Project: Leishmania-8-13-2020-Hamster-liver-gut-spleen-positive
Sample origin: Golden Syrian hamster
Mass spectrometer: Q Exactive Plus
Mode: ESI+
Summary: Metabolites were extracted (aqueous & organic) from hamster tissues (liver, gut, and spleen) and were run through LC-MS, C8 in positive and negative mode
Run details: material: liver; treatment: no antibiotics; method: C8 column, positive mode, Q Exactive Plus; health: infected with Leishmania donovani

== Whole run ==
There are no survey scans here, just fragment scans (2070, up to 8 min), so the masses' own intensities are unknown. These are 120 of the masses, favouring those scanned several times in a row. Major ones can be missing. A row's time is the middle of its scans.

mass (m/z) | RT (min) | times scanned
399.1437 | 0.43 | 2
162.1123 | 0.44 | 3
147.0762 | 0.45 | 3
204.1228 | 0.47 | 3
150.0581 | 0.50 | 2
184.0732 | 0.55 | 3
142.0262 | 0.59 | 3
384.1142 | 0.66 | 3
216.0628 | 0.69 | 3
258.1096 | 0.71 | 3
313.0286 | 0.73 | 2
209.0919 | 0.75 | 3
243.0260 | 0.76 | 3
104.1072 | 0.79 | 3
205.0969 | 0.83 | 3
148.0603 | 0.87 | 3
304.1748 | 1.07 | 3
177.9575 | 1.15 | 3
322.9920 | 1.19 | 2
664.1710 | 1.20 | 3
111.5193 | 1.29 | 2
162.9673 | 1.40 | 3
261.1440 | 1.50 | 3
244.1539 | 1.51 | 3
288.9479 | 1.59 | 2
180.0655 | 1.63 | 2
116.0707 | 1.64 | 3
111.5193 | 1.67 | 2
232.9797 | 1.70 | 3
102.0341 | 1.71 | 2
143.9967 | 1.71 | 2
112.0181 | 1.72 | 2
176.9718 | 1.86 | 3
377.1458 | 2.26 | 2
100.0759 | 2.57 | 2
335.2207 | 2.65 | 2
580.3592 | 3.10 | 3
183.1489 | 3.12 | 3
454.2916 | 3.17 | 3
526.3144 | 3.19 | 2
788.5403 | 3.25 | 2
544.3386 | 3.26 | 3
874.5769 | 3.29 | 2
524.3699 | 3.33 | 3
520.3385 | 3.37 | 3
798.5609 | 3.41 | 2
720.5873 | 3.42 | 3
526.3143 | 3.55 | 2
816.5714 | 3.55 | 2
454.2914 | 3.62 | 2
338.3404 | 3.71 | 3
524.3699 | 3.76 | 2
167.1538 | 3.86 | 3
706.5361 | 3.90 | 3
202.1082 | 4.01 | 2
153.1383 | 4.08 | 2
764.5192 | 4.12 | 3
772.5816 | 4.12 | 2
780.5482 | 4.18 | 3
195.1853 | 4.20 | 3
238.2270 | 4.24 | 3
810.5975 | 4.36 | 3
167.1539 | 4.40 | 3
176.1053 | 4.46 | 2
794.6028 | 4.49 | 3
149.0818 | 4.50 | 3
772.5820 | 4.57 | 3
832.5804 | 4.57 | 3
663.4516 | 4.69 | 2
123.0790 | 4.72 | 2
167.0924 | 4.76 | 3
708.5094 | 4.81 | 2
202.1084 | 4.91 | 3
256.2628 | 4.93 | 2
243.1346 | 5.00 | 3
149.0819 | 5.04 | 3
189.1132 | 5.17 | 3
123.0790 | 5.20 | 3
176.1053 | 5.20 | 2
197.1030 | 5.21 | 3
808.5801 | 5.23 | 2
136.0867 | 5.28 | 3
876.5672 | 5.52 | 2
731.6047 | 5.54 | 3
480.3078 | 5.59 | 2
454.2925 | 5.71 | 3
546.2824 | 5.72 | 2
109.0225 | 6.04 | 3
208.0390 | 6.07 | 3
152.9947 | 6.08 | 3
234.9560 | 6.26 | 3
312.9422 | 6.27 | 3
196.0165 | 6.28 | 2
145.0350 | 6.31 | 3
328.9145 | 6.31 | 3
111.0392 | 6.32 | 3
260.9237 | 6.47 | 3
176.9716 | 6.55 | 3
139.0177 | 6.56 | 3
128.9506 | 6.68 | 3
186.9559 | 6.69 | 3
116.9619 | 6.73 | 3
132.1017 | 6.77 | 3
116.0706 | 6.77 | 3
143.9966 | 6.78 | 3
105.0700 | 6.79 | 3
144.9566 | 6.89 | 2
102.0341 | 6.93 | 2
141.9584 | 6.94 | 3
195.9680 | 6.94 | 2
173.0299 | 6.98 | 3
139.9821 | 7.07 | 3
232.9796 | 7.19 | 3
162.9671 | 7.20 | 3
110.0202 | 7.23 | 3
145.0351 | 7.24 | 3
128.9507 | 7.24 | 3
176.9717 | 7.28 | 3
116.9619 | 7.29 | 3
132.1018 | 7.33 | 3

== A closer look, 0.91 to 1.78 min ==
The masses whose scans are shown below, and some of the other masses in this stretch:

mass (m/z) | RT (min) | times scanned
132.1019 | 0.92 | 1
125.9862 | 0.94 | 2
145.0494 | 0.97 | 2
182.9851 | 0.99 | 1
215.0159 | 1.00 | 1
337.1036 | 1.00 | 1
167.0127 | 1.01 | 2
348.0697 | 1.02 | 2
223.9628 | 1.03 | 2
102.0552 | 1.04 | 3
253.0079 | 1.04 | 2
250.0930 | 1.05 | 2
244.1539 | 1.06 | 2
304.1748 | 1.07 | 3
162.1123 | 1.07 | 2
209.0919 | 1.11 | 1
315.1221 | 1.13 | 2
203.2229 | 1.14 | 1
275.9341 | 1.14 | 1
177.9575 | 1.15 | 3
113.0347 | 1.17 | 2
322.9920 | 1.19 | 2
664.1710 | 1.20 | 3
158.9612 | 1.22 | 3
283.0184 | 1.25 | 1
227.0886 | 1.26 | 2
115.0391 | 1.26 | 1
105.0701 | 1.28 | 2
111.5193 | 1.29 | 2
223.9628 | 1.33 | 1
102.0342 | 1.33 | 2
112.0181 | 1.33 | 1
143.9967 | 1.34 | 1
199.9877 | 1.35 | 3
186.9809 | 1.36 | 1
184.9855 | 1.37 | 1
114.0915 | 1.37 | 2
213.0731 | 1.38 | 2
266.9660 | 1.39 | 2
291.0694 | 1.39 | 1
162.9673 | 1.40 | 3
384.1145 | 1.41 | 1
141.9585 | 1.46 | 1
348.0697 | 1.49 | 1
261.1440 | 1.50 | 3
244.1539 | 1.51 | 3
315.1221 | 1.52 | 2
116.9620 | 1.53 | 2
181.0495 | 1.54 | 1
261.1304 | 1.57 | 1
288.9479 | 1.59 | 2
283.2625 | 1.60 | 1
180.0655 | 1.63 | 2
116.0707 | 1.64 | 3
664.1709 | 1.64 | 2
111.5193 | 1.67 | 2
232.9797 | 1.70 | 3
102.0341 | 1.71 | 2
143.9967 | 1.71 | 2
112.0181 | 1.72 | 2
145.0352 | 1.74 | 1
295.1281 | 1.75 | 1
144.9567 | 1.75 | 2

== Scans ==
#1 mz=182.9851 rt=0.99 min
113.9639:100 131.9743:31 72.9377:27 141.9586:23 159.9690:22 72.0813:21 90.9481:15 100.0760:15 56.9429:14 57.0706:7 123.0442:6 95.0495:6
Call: Reads as inorganic or metal-containing ion.

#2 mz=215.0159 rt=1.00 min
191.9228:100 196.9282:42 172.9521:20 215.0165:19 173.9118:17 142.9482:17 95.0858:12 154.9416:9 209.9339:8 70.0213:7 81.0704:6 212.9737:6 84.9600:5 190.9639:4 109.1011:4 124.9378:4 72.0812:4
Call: Tentative composition C6H8NaO7+. The call may need more than this one scan. Much of the strong signal is not assigned to this ion.

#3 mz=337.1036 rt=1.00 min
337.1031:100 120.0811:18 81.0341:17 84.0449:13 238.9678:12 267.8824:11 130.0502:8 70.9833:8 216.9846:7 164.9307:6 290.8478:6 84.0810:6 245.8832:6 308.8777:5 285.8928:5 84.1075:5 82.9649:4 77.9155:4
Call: Small ions: 130.0502 C5H8NO3+, 120.0811 C8H10N+, 84.0810 C5H10N+, 84.0449 C4H6NO+, 81.0341 C5H5O+.

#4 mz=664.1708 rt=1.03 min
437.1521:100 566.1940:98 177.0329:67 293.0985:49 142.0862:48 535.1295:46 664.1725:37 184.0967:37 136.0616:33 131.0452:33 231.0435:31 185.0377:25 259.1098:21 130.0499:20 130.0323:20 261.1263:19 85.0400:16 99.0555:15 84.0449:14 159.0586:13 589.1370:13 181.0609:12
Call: Neutral losses: C5H7NO3 to 535.1295. Small ions: 130.0499 C5H8NO3+, 99.0555 C4H7N2O+, 85.0400 C3H5N2O+, 84.0449 C4H6NO+.

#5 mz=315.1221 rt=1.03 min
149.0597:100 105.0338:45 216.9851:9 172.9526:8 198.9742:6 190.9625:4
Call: Tentatively Diethylene glycol dibenzoate, O=C(OCCOCCOC(=O)c1ccccc1)c1ccccc1 (C18H18O5, [M+H]+).
Ranked candidates for C18H18O5 [M+H]+:
Diethylene glycol dibenzoate, O=C(OCCOCCOC(=O)c1ccccc1)c1ccccc1: 0.67
other: 0.33
Peaks:
105.0338 C7H5O+
149.0597 C9H9O2+ (C9H10O3 lost)

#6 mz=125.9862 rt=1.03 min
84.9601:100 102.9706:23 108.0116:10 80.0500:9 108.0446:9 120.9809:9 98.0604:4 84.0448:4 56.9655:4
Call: Reads as calcium adduct ion (CaC3H4NO2+).

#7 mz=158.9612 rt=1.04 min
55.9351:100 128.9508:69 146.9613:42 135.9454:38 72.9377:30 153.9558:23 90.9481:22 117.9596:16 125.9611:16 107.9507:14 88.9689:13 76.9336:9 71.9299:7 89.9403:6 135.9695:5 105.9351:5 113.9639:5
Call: Reads as inorganic or metal-containing ion.

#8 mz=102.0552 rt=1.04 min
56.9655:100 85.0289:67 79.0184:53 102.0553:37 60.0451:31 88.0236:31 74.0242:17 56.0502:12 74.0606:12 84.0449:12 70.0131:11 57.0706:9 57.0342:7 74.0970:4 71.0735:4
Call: Tentative composition C4H8NO2+. Possibly formed in the source.

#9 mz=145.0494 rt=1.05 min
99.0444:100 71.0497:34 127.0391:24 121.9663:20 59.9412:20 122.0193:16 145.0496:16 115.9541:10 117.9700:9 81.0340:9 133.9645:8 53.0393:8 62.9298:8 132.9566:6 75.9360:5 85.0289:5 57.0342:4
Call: Ion formula C6H9O4+; adduct and structure open. A better scan would help confirm this.
Peaks:
53.0393 C4H5+ (C2H4O4 lost)
57.0342 C3H5O+ (C3H4O3 lost)
71.0497 C4H7O+ (C2H2O3 lost)
81.0340 C5H5O+ (CH2O2 + H2O lost)
85.0289 C4H5O2+ (C2H4O2 lost)
99.0444 C5H7O2+ (CH2O2 lost)
127.0391 C6H7O3+ (H2O lost)
145.0496 precursor

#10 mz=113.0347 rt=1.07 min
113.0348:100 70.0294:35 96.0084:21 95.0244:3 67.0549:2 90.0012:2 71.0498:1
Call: Tentatively Uracil, O=c1cc[nH]c(=O)[nH]1 (C4H4N2O2, [M+H]+). Class: Diazines.
Ranked candidates for C4H4N2O2 [M+H]+:
Uracil, O=c1cc[nH]c(=O)[nH]1: 0.66
other: 0.34
Peaks:
70.0294 C3H4NO+ (HNCO lost)
95.0244 C4H3N2O+ (H2O lost)
96.0084 C4H2NO2+ (NH3 lost)
113.0348 precursor

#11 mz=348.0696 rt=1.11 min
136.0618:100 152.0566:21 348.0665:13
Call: [M+H]+ of 3'-AMP (C10H14N5O7P); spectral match. Nc1ncnc2c1ncn2C1OC(CO)C(OP(=O)(O)O)C1O The isomer adenosine 5'-monophosphate (Nc1ncnc2c1ncn2C1OC(COP(=O)(O)O)C(O)C1O) fits about as well. (Ribonucleoside 3'-phosphates)

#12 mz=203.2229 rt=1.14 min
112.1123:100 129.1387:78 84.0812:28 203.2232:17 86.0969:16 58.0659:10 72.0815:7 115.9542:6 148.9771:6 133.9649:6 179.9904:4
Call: Tentatively Spermine, NCCCNCCCCNCCCN (C10H26N4, [M+H]+). Class: Organonitrogen compounds.
Ranked candidates for C10H26N4 [M+H]+:
Spermine, NCCCNCCCCNCCCN: 0.55
other: 0.45
Peaks:
58.0659 C3H8N+ (C7H19N3 lost)
72.0815 C4H10N+ (C6H17N3 lost)
84.0812 C5H10N+
86.0969 C5H12N+ (C5H15N3 lost)
129.1387 C7H17N2+ (C3H10N2 lost)
203.2232 precursor

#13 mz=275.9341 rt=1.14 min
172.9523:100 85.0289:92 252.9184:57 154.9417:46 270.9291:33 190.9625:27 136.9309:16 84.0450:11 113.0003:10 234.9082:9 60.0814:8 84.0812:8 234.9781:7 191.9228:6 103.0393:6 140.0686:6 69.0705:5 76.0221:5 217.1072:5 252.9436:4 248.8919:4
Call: Small ions: 69.0705 C5H9+, 60.0814 C3H10N+.

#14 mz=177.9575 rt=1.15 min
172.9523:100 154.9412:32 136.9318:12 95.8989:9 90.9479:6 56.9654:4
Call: Reads as inorganic or metal-containing ion.

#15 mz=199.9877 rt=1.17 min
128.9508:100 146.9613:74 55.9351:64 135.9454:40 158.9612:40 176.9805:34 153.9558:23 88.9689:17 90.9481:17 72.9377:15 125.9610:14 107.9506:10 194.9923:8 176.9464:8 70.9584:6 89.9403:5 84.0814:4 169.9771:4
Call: Reads as inorganic or metal-containing ion.

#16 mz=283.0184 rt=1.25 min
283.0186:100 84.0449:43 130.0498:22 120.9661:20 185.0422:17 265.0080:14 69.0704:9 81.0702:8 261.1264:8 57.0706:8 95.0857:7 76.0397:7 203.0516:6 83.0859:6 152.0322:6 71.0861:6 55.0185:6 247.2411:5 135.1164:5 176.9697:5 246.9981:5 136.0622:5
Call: C6H13NaO9P+; most likely C6H13O9P as [M+Na]+. No structure assigned.

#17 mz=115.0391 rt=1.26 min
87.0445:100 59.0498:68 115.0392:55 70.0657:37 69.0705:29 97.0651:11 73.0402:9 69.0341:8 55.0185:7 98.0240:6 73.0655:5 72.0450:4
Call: Neutral losses: CO to 87.0445. Small ions: 87.0445 C4H7O2+, 73.0402 C2H5N2O+, 69.0341 C4H5O+, 59.0498 C3H7O+, 55.0185 C3H3O+.

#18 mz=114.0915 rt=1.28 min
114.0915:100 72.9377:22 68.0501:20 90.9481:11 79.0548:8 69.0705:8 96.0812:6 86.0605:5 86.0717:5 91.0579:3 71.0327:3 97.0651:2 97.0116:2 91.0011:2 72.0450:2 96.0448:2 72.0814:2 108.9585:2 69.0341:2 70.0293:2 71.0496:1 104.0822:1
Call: Tentatively Caprolactam, OC1=NCCCCC1 (C6H11NO, [M+H]+).
Ranked candidates:
Caprolactam, OC1=NCCCCC1 as [M+H]+: 0.67
Aminocaproic acid, NCCCCCC(=O)O as [M+H-H2O]+: 0.04
other: 0.29
Peaks:
68.0501 C4H6N+ (C2H6O lost)
69.0341 C4H5O+ (C2H7N lost)
69.0705 C5H9+ (CH3NO lost)
70.0293 C3H4NO+ (C3H8 lost)
71.0496 C4H7O+ (C2H5N lost)
72.0450 C3H6NO+ (C3H6 lost)
72.0814 C4H10N+ (C2H2O lost)
79.0548 C6H7+ (H2O + NH3 lost)
86.0605 C4H8NO+ (C2H4 lost)
96.0812 C6H10N+ (H2O lost)
97.0651 C6H9O+ (NH3 lost)
114.0915 precursor

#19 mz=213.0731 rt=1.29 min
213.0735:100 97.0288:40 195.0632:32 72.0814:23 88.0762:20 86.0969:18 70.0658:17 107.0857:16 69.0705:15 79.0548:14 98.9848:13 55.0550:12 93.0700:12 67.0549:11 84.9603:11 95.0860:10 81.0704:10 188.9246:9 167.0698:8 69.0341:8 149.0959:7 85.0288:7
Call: Neutral losses: H2O to 195.0632. Small ions: 85.0288 C4H5O2+, 81.0704 C6H9+, 69.0705 C5H9+, 69.0341 C4H5O+, 67.0549 C5H7+, 55.0550 C4H7+.

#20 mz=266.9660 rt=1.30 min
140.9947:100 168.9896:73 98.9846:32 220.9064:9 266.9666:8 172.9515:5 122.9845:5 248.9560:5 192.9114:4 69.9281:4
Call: [M+H]+ of C3H8O10P2; a weak lead is 2,3-Bisphosphoglyceric acid, O=C(O)C(COP(=O)(O)O)OP(=O)(O)O or something close to it. Class: Organic phosphonic acids and derivatives.
Ranked candidates for C3H8O10P2 [M+H]+:
2,3-Bisphosphoglyceric acid, O=C(O)C(COP(=O)(O)O)OP(=O)(O)O: 0.48
1,3-Bisphosphoglyceric acid, O=C(OP(=O)(O)O)C(O)COP(=O)(O)O: 0.09
(1,2-dihydroxy-3-oxo-3-phosphonooxypropyl)phosphonic acid, O=C(OP(=O)(O)O)C(O)C(O)P(=O)(O)O: 0.03
other: 0.40
Peaks:
98.9846 H4O4P+ (C3H5O6P lost)
122.9845 C2H4O4P+ (CH5O6P lost)
140.9947 C2H6O5P+ (CH3O5P lost)
168.9896 C3H6O6P+ (H3PO4 lost)
248.9560 C3H7O9P2+ (H2O lost)
266.9666 precursor

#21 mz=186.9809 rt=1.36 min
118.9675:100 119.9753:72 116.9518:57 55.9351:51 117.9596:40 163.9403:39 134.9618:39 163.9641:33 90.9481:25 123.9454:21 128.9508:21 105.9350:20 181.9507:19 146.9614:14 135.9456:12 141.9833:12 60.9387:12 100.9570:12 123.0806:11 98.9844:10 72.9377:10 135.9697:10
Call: Reads as inorganic or metal-containing ion.

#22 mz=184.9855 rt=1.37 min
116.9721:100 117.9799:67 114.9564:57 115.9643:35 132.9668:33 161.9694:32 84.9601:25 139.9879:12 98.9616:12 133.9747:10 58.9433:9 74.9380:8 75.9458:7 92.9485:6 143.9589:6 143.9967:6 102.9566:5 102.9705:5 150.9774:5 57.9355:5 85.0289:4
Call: Reads as inorganic or metal-containing ion.

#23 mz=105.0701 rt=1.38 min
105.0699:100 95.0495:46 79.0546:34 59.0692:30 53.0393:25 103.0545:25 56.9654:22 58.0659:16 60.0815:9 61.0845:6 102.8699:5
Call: Ion formula C8H9+; adduct and structure open.

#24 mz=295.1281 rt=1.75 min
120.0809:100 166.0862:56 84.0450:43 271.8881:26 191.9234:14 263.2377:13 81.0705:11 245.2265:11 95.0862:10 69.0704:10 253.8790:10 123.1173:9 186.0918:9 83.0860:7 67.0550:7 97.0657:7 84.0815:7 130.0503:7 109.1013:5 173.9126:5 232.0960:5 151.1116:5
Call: [M+H]+ of C14H18N2O5: Glutamylphenylalanine, NC(CCC(=O)NC(Cc1ccccc1)C(=O)O)C(=O)O. Class: Carboxylic acids and derivatives.
Ranked candidates for C14H18N2O5 [M+H]+:
Glutamylphenylalanine, NC(CCC(=O)NC(Cc1ccccc1)C(=O)O)C(=O)O: 1.00
other: 0.00
Peaks:
67.0550 C5H7+
69.0704 C5H9+
81.0705 C6H9+
83.0860 C6H11+
84.0450 C4H6NO+
84.0815 C5H10N+
95.0862 C7H11+
97.0657 C6H9O+ (C8H10N2O4 lost)
109.1013 C8H13+ (C6H6N2O5 lost)
120.0809 C8H10N+ phenylalanine immonium
123.1173 C9H15+ (C5H4N2O5 lost)
130.0503 C5H8NO3+ from *C(=O)CCC(N)C(=O)O
151.1116 C10H15O+ (C4H4N2O4 lost)
166.0862 C9H12NO2+ from *NC(Cc1ccccc1)C(=O)O
186.0918 C12H12NO+ (C2H7NO4 lost)

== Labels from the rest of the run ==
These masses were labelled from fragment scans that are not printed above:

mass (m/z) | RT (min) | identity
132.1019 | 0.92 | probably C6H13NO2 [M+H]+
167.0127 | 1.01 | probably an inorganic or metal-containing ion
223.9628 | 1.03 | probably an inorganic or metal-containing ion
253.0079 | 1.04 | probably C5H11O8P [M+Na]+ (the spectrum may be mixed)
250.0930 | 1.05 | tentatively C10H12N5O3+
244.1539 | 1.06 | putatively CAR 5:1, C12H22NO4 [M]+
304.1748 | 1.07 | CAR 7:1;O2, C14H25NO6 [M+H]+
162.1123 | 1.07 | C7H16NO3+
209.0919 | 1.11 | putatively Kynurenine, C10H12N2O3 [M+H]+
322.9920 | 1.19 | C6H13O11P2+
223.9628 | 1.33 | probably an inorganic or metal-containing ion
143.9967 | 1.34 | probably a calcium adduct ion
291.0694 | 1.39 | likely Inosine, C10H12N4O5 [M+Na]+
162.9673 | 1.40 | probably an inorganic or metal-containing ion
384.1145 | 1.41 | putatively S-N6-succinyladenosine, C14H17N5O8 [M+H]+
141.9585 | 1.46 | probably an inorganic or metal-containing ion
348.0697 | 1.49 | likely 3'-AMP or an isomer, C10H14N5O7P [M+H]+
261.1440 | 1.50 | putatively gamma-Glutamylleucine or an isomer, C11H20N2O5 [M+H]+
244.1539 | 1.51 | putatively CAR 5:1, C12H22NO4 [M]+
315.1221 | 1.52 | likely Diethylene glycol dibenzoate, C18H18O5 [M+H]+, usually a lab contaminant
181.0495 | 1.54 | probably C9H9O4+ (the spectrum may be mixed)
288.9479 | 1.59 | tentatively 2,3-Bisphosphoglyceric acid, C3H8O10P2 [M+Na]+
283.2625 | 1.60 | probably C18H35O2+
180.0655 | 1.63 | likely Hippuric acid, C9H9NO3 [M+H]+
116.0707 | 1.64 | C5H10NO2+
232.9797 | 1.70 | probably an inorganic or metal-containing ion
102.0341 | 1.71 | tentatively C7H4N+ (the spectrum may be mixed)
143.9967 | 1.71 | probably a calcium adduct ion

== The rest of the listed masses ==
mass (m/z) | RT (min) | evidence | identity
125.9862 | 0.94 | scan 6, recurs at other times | probably a calcium adduct ion (perhaps background, or a peak's tail)
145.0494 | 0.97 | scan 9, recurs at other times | probably C6H9O4+ (perhaps background, or a peak's tail)
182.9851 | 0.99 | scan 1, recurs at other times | probably an inorganic or metal-containing ion (perhaps background, or a peak's tail)
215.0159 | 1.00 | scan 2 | tentatively C6H8NaO7+ (the spectrum may be mixed)
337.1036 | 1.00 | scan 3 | unknown
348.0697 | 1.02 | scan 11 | putatively 3'-AMP or an isomer, C10H14N5O7P [M+H]+
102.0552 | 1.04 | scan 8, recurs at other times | tentatively C4H8NO2+ (perhaps background, or a peak's tail)
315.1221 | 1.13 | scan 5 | tentatively Diethylene glycol dibenzoate, C18H18O5 [M+H]+, usually a lab contaminant
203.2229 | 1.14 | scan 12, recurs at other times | tentatively Spermine, C10H26N4 [M+H]+ (perhaps background, or a peak's tail)
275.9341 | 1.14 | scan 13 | unknown
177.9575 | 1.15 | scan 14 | probably an inorganic or metal-containing ion
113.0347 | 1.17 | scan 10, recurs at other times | tentatively Uracil, C4H4N2O2 [M+H]+ (perhaps background, or a peak's tail)
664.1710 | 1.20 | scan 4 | unknown
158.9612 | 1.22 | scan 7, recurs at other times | probably an inorganic or metal-containing ion (perhaps background, or a peak's tail)
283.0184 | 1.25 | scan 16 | probably C6H13O9P [M+Na]+
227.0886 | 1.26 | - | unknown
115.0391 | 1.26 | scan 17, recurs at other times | unknown (perhaps background, or a peak's tail)
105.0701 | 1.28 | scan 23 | probably C8H9+
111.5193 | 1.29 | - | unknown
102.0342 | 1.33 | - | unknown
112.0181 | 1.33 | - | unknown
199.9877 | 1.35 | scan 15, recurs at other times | probably an inorganic or metal-containing ion (perhaps background, or a peak's tail)
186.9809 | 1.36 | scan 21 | probably an inorganic or metal-containing ion
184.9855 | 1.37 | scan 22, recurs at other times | probably an inorganic or metal-containing ion (perhaps background, or a peak's tail)
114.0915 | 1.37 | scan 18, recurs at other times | tentatively Caprolactam, C6H11NO [M+H]+, usually a lab contaminant (perhaps background, or a peak's tail)
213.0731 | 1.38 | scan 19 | unknown
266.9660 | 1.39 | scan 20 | tentatively 2,3-Bisphosphoglyceric acid or an isomer, C3H8O10P2 [M+H]+
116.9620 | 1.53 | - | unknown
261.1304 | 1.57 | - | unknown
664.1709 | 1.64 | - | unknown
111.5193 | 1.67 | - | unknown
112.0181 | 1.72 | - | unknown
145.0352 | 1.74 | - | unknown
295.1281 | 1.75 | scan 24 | Glutamylphenylalanine, C14H18N2O5 [M+H]+
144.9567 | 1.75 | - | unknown